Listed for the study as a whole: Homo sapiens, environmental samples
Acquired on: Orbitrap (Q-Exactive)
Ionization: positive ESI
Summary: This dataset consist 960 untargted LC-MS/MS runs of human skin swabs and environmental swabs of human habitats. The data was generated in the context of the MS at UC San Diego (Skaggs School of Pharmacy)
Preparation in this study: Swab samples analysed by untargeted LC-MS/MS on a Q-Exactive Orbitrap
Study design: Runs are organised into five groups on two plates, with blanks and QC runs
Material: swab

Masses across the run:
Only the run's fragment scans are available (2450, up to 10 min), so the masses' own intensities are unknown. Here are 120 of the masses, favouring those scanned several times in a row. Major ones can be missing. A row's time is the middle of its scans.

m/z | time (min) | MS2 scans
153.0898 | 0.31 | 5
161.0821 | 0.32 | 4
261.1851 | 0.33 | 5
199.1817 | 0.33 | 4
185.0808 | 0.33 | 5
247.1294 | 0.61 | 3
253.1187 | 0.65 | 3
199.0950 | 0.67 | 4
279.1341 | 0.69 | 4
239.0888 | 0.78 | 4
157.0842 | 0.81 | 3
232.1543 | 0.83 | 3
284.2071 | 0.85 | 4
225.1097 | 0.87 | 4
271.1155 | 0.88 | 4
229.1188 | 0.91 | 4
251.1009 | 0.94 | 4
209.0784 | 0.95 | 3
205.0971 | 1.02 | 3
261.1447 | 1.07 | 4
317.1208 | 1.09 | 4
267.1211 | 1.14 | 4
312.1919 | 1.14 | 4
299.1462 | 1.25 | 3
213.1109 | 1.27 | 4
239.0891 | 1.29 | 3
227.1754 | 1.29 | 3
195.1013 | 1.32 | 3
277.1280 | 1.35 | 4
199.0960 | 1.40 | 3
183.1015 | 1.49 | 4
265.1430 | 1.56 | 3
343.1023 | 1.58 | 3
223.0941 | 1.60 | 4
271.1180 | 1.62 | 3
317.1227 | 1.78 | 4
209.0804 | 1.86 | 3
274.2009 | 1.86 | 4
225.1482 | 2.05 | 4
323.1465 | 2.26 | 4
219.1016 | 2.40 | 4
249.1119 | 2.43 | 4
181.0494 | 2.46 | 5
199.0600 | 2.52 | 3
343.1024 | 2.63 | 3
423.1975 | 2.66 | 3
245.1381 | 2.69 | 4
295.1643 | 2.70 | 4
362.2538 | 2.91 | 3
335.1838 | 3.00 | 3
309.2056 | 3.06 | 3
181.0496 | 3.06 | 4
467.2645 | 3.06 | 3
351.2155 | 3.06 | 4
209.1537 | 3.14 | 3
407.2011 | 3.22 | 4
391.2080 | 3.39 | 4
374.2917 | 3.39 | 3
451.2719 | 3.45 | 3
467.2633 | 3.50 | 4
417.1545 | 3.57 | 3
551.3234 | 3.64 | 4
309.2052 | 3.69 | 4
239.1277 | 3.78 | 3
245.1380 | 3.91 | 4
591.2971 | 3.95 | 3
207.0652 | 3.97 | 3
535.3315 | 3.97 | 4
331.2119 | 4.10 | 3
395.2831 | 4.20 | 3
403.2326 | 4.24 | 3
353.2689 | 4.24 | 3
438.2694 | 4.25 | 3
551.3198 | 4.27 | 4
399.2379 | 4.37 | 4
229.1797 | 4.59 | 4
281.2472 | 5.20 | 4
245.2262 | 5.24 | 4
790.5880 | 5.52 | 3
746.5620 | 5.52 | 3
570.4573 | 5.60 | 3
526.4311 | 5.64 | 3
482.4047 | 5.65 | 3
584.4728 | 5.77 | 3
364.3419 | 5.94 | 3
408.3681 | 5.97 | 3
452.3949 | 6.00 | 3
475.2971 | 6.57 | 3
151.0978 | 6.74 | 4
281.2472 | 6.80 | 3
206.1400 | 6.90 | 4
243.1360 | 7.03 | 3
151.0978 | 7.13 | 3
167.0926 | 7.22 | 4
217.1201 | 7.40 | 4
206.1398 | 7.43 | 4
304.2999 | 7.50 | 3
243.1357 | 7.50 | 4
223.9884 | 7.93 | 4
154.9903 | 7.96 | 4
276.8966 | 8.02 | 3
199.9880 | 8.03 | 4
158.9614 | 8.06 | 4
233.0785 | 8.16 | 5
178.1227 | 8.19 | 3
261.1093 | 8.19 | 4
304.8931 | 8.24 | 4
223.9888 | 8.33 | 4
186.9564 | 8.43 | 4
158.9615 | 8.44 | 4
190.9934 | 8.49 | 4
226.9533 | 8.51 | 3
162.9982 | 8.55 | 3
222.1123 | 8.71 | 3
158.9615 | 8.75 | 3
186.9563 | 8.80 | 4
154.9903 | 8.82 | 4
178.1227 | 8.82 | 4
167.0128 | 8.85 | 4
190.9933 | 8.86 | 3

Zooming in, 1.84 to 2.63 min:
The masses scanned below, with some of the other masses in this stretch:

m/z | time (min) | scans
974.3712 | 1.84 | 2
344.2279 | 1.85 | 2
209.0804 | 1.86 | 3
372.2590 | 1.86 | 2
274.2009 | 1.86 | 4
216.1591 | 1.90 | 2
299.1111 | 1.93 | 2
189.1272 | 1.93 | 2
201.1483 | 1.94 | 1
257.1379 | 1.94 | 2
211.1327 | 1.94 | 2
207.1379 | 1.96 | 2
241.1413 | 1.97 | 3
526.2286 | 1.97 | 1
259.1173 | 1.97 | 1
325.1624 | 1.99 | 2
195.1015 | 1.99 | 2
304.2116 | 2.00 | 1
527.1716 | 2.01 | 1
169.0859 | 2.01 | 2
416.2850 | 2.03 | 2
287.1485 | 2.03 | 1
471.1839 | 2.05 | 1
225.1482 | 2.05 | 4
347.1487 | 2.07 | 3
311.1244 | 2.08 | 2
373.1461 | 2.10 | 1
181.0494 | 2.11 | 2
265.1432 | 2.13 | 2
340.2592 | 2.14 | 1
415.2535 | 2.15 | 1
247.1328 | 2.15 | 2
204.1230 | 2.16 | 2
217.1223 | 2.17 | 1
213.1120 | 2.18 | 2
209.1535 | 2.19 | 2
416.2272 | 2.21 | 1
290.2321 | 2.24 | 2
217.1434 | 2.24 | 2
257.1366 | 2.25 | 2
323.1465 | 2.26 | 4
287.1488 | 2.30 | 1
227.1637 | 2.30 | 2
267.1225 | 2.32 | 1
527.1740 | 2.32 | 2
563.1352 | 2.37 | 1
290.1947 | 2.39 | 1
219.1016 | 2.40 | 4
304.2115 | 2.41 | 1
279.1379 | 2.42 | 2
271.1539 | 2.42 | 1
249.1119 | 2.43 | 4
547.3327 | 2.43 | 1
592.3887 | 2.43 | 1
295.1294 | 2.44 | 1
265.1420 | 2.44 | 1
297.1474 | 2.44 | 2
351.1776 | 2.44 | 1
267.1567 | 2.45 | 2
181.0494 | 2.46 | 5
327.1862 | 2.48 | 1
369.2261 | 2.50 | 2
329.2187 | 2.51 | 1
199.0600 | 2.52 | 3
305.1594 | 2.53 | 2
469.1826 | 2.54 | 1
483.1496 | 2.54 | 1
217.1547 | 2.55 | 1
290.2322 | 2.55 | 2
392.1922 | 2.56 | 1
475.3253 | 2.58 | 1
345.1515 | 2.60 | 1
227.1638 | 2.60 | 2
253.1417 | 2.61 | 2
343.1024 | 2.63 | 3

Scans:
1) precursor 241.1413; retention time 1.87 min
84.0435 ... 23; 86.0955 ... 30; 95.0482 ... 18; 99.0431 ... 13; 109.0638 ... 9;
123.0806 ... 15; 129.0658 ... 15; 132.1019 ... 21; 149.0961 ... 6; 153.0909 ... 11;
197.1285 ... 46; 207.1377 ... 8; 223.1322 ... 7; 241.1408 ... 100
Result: Neutral losses: H2O to 223.1322. No formula scored well. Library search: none.

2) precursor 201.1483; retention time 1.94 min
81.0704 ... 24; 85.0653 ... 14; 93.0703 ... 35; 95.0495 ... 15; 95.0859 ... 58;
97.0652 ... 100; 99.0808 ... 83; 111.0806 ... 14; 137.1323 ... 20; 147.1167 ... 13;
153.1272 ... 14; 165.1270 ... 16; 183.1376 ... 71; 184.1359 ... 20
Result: Neutral losses: H2O to 183.1376, 2 H2O to 165.1270, 3 H2O to 147.1167, CH2O2 + H2O to 137.1323. Low-mass fragments fit 137.1323 C10H17+, 111.0806 C7H11O+, 99.0808 C6H11O+, 97.0652 C6H9O+, 95.0859 C7H11+, 85.0653 C5H9O+, 81.0704 C6H9+. No formula scored well. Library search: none.

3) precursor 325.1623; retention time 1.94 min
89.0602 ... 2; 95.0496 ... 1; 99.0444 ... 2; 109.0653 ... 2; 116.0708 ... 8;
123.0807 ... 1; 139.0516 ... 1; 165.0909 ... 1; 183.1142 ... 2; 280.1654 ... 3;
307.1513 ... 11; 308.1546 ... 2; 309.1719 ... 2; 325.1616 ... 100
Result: Tentative composition C15H26NaO6+.
Annotated peaks:
89.0602 C4H9O2+
95.0496 C6H7O+
99.0444 C5H7O2+
109.0653 C7H9O+
165.0909 C10H13O2+
307.1513 C15H24NaO5+
325.1616 C15H26NaO6+ precursor

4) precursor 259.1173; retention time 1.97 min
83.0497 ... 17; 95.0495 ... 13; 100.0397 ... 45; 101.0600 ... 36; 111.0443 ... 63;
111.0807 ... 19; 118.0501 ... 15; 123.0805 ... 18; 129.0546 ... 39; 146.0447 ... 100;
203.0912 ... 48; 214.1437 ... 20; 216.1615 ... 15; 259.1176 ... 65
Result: C12H19O6+; most likely C12H18O6 as [M+H]+. No structure assigned.
Structure candidates for C12H18O6 [M+H]+, most likely first:
bis(oxiran-2-ylmethyl) hexanedioate, O=C(CCCCC(=O)OCC1CO1)OCC1CO1, p=0.35
not listed, p=0.65
Annotated peaks:
83.0497 C5H7O+
95.0495 C6H7O+
101.0600 C5H9O2+
111.0443 C6H7O2+
111.0807 C7H11O+
129.0546 C6H9O3+
203.0912 C9H15O5+
259.1176 C12H19O6+ precursor

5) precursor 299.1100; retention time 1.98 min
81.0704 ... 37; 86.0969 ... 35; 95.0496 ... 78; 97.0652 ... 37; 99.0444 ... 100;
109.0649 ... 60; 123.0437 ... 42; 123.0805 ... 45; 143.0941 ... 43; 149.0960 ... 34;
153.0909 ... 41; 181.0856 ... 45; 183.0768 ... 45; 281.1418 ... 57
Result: Low-mass fragments fit 109.0649 C7H9O+, 99.0444 C5H7O2+, 97.0652 C6H9O+, 95.0496 C6H7O+, 86.0969 C5H12N+, 81.0704 C6H9+. Possible markers: 86.0969 (leucine or isoleucine immonium). No formula scored well. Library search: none.

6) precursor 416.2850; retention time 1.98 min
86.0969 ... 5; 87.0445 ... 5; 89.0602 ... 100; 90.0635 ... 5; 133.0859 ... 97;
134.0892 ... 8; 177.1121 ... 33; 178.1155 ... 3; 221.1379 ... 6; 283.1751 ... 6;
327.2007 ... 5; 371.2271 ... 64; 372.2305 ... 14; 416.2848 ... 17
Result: C18H42NO9+; most likely C18H38O9 as [M+NH4]+. No structure assigned. Class: Organooxygen compounds.
Structure candidates for C18H38O9 [M+NH4]+, most likely first:
3,6,9,12,15,18,21,24-octaoxahexacosan-1-ol, CCOCCOCCOCCOCCOCCOCCOCCOCCO, p=0.41
not listed, p=0.59
Annotated peaks:
87.0445 C4H7O2+
89.0602 C4H9O2+
133.0859 C6H13O3+
177.1121 C8H17O4+
221.1379 C10H21O5+
283.1751 C12H27O7+
327.2007 C14H31O8+
371.2271 C16H35O9+
416.2848 C18H42NO9+ precursor

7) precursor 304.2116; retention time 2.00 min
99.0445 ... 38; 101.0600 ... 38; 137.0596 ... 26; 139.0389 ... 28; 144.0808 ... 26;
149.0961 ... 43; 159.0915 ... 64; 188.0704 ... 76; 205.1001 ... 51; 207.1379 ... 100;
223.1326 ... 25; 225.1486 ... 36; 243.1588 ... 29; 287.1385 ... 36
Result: Tentative composition C15H30NO5+. A better scan would help confirm this.
Annotated peaks:
99.0445 C5H7O2+
101.0600 C5H9O2+
137.0596 C8H9O2+
139.0389 C7H7O3+
149.0961 C10H13O+
207.1379 C13H19O2+
223.1326 C13H19O3+
225.1486 C13H21O3+
243.1588 C13H23O4+

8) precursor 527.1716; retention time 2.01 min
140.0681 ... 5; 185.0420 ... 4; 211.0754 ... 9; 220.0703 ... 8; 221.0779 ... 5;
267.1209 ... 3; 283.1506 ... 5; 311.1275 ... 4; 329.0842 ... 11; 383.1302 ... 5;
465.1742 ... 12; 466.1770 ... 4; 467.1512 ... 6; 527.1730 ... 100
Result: Tentative composition C22H32NaO13+. A better scan would help confirm this.
Annotated peaks:
185.0420 C6H10NaO5+
211.0754 C14H11O2+
220.0703 C10H13NaO4+•
221.0779 C10H14NaO4+
267.1209 C12H20NaO5+
283.1506 C13H24NaO5+
311.1275 C19H19O4+
329.0842 C12H18NaO9+
383.1302 C16H24NaO9+
465.1742 C21H30NaO10+
467.1512 C20H28NaO11+
527.1730 C22H32NaO13+ precursor

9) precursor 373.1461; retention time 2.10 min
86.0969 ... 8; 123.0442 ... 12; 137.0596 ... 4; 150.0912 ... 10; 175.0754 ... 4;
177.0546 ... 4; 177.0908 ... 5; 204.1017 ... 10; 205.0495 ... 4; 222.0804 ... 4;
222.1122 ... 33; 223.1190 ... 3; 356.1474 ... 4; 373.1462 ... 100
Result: Low-mass fragments fit 123.0442 C7H7O2+, 86.0969 C5H12N+. Possible markers: 86.0969 (leucine or isoleucine immonium). Formula candidates: C13H29N2O6S2+ 0.25. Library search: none.

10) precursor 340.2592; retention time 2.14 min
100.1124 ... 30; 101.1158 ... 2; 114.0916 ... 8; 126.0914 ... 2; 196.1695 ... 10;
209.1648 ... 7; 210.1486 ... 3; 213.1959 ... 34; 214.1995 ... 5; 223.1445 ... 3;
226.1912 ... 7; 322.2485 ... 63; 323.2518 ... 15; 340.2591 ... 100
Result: Ion formula C18H34N3O3+; adduct and structure open.
Annotated peaks:
100.1124 C6H14N+
114.0916 C6H12NO+
196.1695 C12H22NO+
209.1648 C12H21N2O+
210.1486 C12H20NO2+
213.1959 C12H25N2O+
223.1445 C12H19N2O2+
226.1912 C12H24N3O+
322.2485 C18H32N3O2+
340.2591 C18H34N3O3+ precursor

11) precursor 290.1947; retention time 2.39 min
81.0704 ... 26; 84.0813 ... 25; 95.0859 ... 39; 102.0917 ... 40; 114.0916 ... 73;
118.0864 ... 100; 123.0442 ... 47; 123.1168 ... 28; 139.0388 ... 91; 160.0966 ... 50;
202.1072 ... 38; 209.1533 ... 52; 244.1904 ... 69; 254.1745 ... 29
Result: C14H28NO5+; most likely C14H27NO5 as [M+H]+. No structure assigned. Class: Carboxylic acids and derivatives.
Annotated peaks:
81.0704 C6H9+
84.0813 C5H10N+
95.0859 C7H11+
102.0917 C5H12NO+
114.0916 C6H12NO+
118.0864 C5H12NO2+
123.0442 C7H7O2+
123.1168 C9H15+
139.0388 C7H7O3+
160.0966 C7H14NO3+
202.1072 C9H16NO4+
209.1533 C13H21O2+
244.1904 C13H26NO3+
254.1745 C14H24NO3+

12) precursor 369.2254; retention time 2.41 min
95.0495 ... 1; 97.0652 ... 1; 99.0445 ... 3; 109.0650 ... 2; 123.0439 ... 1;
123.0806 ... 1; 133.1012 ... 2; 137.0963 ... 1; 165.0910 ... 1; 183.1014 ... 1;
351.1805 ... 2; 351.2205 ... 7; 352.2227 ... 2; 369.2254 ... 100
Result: Tentative composition C20H33O6+. A better scan would help confirm this.
Structure candidates for C20H32O6 [M+H]+, most likely first:
Picronolide, CCC1OC(=O)C(C)C(=O)C(C)C(O)C(C)CC(C)C(=O)C=CC1(C)O, p=0.11
CCC1OC(=O)C(C)C(=O)C(C)C(O)C(C)(O)CC(C)C(=O)C=CC1C, p=0.04
COC1COC(=O)CC=C(C)C(C)C(OC)COC(=O)CC(C)=CC1C, p=0.03
not listed, p=0.82
Annotated peaks:
95.0495 C6H7O+
97.0652 C6H9O+
99.0445 C5H7O2+
109.0650 C7H9O+
123.0439 C7H7O2+
133.1012 C10H13+
137.0963 C9H13O+
165.0910 C10H13O2+
183.1014 C10H15O3+
369.2254 C20H33O6+ precursor

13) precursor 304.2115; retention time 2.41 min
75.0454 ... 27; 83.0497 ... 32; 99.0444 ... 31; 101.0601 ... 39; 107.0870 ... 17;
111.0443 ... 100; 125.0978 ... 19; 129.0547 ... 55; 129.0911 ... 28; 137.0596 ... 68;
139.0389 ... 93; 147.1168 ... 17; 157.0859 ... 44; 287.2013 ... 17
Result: C15H30NO5+; most likely C15H26O5 as [M+NH4]+. No structure assigned.
Annotated peaks:
83.0497 C5H7O+
99.0444 C5H7O2+
101.0601 C5H9O2+
111.0443 C6H7O2+
129.0547 C6H9O3+
129.0911 C7H13O2+
137.0596 C8H9O2+
139.0389 C7H7O3+
147.1168 C11H15+
157.0859 C8H13O3+

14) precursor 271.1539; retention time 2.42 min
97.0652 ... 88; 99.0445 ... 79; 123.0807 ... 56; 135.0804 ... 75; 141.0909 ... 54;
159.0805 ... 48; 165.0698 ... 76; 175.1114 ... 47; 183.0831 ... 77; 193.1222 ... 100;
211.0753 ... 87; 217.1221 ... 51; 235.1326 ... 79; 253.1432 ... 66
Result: Tentative composition C14H23O5+. A better scan would help confirm this.
Annotated peaks:
97.0652 C6H9O+
99.0445 C5H7O2+
135.0804 C9H11O+
141.0909 C8H13O2+
159.0805 C11H11O+
175.1114 C12H15O+
193.1222 C12H17O2+
217.1221 C14H17O2+
235.1326 C14H19O3+
253.1432 C14H21O4+

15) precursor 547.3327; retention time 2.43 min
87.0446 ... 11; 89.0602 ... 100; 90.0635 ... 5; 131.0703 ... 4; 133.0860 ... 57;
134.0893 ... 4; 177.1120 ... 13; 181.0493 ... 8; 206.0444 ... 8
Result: Likely dodecaethylene glycol, OCCOCCOCCOCCOCCOCCOCCOCCOCCOCCOCCOCCO (C24H50O13, [M+H]+). Class: Organooxygen compounds.
Structure candidates for C24H50O13 [M+H]+, most likely first:
dodecaethylene glycol, OCCOCCOCCOCCOCCOCCOCCOCCOCCOCCOCCOCCO, p=0.83
not listed, p=0.17
Annotated peaks:
87.0446 C4H7O2+
89.0602 C4H9O2+ from *CCOCCO
133.0860 C6H13O3+ from *CCOCCOCCO
177.1120 C8H17O4+ from *CCOCCOCCOCCO
181.0493 C9H9O4+

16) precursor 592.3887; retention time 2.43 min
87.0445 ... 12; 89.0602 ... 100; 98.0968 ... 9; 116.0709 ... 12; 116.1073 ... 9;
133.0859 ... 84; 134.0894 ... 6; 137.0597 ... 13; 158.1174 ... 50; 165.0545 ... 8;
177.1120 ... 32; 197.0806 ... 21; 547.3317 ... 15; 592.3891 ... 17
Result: Tentative composition C26H58NO13+.
Annotated peaks:
87.0445 C4H7O2+
89.0602 C4H9O2+
133.0859 C6H13O3+
137.0597 C8H9O2+
158.1174 C8H16NO2+
165.0545 C9H9O3+
177.1120 C8H17O4+
197.0806 C10H13O4+
547.3317 C24H51O13+
592.3891 C26H58NO13+ precursor

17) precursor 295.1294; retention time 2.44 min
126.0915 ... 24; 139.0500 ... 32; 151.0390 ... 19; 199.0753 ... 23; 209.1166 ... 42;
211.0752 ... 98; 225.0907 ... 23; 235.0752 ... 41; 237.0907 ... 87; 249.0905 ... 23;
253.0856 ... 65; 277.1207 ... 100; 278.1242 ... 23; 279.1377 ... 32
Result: Low-mass fragments fit 139.0500 C6H7N2O2+, 126.0915 C7H12NO+. No formula scored well. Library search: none.

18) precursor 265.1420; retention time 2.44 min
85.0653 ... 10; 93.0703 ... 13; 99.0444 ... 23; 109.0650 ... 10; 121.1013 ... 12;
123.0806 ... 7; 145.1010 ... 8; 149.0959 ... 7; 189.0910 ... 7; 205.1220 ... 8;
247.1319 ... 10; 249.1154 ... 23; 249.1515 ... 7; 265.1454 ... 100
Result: Neutral losses: H2O to 247.1319, C2H4O2 to 205.1220. Low-mass fragments fit 145.1010 C11H13+, 121.1013 C9H13+, 109.0650 C7H9O+, 99.0444 C5H7O2+, 93.0703 C7H9+, 85.0653 C5H9O+. No formula scored well. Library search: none.

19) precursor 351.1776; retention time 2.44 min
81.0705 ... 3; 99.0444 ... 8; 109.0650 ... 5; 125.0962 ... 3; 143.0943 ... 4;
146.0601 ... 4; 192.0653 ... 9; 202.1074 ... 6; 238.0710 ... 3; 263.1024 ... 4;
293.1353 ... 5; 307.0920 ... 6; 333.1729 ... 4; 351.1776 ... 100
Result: Low-mass fragments fit 109.0650 C7H9O+, 99.0444 C5H7O2+, 81.0705 C6H9+. No formula scored well. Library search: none.

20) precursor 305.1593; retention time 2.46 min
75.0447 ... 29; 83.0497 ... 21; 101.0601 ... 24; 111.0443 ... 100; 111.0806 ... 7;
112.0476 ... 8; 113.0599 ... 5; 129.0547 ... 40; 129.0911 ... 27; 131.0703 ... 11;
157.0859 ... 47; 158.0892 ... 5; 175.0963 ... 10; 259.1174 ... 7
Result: Tentative composition C14H25O7+. May be an in-source fragment.
Annotated peaks:
75.0447 C3H7O2+
83.0497 C5H7O+
101.0601 C5H9O2+
111.0443 C6H7O2+
111.0806 C7H11O+
113.0599 C6H9O2+
129.0547 C6H9O3+
129.0911 C7H13O2+
131.0703 C6H11O3+
157.0859 C8H13O3+
175.0963 C8H15O4+
259.1174 C12H19O6+

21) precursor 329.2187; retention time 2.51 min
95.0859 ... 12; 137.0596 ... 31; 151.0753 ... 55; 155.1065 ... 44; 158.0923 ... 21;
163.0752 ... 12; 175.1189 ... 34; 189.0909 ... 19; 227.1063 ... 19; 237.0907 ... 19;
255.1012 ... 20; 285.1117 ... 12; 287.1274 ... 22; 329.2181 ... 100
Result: C15H29N4O4+; most likely C15H28N4O4 as [M+H]+. No structure assigned. A better scan would help confirm this.
Annotated peaks:
95.0859 C7H11+
137.0596 C8H9O2+
151.0753 C9H11O2+
155.1065 C9H15O2+
158.0923 C6H12N3O2+
163.0752 C10H11O2+
175.1189 C6H15N4O2+
189.0909 C12H13O2+
329.2181 C15H29N4O4+ precursor

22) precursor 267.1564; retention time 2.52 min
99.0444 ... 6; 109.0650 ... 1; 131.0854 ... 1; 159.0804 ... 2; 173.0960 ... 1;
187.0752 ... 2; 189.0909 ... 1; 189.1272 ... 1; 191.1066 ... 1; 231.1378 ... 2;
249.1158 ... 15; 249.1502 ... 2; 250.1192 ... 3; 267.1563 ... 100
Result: Ion formula C13H24NaO4+; adduct and structure open. Another ion of the same compound would help confirm this.

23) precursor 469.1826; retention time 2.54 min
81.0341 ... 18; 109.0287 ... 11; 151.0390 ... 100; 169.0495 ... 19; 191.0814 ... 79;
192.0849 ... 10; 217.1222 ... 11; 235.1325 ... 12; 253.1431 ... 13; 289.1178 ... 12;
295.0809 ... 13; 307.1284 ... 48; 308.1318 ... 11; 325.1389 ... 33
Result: Low-mass fragments fit 109.0287 C6H5O2+, 81.0341 C5H5O+. Formula candidates: C21H29N2O10+ 0.38; C22H33N2O5S2+ 0.27. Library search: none.

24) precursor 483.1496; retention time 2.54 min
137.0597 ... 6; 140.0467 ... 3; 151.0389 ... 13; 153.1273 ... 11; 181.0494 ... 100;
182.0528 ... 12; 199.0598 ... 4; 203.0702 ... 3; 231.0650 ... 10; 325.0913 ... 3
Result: C22H27O12+; most likely C22H26O12 as [M+H]+. No structure assigned. Class: Tannins.
Structure candidates for C22H26O12 [M+H]+, most likely first:
COc1cc(OC2OC(COC(=O)c3cc(OC)c(O)c(OC)c3)C(O)C(O)C2O)ccc1O, p=0.13
4-Hydroxy-2-methoxyphenol 1-O-(6-O-syringoyl)glucoside, COc1cc(O)ccc1OC1OC(COC(=O)c2cc(OC)c(O)c(OC)c2)C(O)C(O)C1O, p=0.07
not listed, p=0.80
Annotated peaks:
137.0597 C8H9O2+
151.0389 C8H7O3+
153.1273 C10H17O+
181.0494 C9H9O4+
231.0650 C13H11O4+

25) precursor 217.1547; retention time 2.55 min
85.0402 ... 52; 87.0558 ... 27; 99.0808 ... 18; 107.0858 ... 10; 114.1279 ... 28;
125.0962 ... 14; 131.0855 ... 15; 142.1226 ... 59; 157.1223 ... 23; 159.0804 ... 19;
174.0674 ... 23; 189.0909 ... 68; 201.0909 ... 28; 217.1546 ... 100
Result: Tentative composition C10H21N2O3+.
Annotated peaks:
85.0402 C3H5N2O+
87.0558 C3H7N2O+
99.0808 C6H11O+
107.0858 C8H11+
114.1279 C7H16N+
142.1226 C8H16NO+
157.1223 C9H17O2+
217.1546 C10H21N2O3+ precursor

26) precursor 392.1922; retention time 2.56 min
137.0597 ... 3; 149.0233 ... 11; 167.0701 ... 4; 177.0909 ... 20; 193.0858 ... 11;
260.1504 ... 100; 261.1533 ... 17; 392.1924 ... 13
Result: Reads as magnesium adduct ion (MgC16H33N2O5Cl+).

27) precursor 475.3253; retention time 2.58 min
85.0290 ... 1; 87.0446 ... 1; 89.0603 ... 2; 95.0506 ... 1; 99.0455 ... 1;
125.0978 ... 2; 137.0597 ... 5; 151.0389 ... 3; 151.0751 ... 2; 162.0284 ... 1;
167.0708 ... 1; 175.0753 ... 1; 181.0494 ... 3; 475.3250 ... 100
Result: Tentative composition C24H44N4NaO4+. Another ion of the same compound would help confirm this.
Annotated peaks:
85.0290 C4H5O2+
87.0446 C4H7O2+
137.0597 C8H9O2+
151.0389 C8H7O3+
151.0751 C9H11O2+
162.0284 C5H5N3NaO2+
167.0708 C9H11O3+
175.0753 C11H11O2+
475.3250 C24H44N4NaO4+ precursor

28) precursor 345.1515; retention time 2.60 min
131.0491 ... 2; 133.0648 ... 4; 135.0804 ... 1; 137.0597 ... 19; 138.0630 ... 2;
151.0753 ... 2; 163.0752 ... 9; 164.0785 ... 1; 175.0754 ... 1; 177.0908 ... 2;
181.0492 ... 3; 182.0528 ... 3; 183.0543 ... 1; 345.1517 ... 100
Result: No formula scored well. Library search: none. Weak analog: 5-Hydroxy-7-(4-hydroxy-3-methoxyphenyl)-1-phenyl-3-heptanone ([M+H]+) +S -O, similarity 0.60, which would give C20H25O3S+.

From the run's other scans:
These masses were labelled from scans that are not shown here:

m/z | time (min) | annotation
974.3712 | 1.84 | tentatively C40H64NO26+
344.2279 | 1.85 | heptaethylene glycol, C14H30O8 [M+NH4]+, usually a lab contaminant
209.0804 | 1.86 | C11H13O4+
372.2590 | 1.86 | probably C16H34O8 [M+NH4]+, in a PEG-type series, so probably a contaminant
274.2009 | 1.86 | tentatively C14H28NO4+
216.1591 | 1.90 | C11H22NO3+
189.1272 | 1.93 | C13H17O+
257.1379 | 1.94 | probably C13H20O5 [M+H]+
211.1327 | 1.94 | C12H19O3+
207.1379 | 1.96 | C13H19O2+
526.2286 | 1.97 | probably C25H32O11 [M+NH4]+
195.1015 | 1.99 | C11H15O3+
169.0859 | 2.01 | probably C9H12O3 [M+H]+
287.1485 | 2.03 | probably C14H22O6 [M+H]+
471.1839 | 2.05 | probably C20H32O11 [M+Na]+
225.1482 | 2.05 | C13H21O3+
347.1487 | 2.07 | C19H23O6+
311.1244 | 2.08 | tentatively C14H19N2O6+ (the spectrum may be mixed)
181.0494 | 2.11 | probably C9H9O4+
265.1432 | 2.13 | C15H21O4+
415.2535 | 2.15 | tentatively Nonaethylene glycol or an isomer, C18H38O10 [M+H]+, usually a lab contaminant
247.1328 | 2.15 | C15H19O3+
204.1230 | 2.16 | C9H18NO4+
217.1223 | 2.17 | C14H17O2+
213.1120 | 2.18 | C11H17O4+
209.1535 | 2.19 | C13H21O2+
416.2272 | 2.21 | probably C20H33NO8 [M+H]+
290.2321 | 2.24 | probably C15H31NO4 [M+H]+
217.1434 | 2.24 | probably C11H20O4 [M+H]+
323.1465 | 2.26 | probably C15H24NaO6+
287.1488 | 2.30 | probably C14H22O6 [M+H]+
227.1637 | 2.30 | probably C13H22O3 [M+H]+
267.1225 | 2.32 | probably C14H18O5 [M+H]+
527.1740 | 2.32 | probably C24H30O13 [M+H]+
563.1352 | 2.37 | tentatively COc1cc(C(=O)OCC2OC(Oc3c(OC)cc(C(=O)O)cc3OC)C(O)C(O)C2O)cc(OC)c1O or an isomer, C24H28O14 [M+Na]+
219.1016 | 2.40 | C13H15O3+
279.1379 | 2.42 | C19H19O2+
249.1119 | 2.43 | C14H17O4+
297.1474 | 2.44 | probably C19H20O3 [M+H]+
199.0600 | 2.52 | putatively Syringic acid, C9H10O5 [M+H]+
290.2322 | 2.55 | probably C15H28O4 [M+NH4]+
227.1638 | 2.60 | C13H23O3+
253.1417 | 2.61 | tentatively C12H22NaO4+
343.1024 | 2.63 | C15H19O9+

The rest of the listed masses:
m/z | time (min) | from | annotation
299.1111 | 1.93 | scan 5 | not assigned
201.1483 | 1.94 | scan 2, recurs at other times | not assigned (perhaps background, or a peak's tail)
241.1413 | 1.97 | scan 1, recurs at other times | not assigned (perhaps background, or a peak's tail)
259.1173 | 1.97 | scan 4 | probably C12H18O6 [M+H]+
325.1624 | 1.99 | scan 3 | tentatively C15H26NaO6+
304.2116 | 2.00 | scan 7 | tentatively C15H30NO5+
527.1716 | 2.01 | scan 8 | tentatively C22H32NaO13+
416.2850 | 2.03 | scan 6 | probably C18H38O9 [M+NH4]+, in a PEG-type series, so probably a contaminant
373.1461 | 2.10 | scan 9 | not assigned
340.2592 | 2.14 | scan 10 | C18H34N3O3+
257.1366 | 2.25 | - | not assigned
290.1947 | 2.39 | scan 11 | probably C14H27NO5 [M+H]+
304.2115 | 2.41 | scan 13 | probably C15H26O5 [M+NH4]+
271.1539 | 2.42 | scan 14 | tentatively C14H23O5+
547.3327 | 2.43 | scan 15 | likely dodecaethylene glycol, C24H50O13 [M+H]+, usually a lab contaminant
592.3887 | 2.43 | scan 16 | tentatively C26H58NO13+, in a PEG-type series, so probably a contaminant
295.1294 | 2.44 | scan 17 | not assigned
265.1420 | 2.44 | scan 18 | not assigned
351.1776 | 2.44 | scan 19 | not assigned
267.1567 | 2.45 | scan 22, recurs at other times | probably C13H24NaO4+ (perhaps background, or a peak's tail)
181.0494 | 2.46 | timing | probably [M+H-H2O]+ of the molecule that gives 199.0600 (putatively Syringic acid)
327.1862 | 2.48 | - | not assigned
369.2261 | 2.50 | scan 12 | tentatively C20H33O6+
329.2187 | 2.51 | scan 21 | probably C15H28N4O4 [M+H]+
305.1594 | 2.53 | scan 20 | tentatively C14H25O7+
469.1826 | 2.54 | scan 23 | not assigned
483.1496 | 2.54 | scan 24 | probably C22H26O12 [M+H]+
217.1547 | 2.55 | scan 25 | tentatively C10H21N2O3+
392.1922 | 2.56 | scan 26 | probably a magnesium adduct ion
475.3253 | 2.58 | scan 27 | tentatively C24H44N4NaO4+
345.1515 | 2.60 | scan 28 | not assigned

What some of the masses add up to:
- At 2.52 min, 2 masses probably come from one molecule, putatively Syringic acid (C9H10O5): 199.0600 [M+H]+ and 181.0494 [M+H-H2O]+.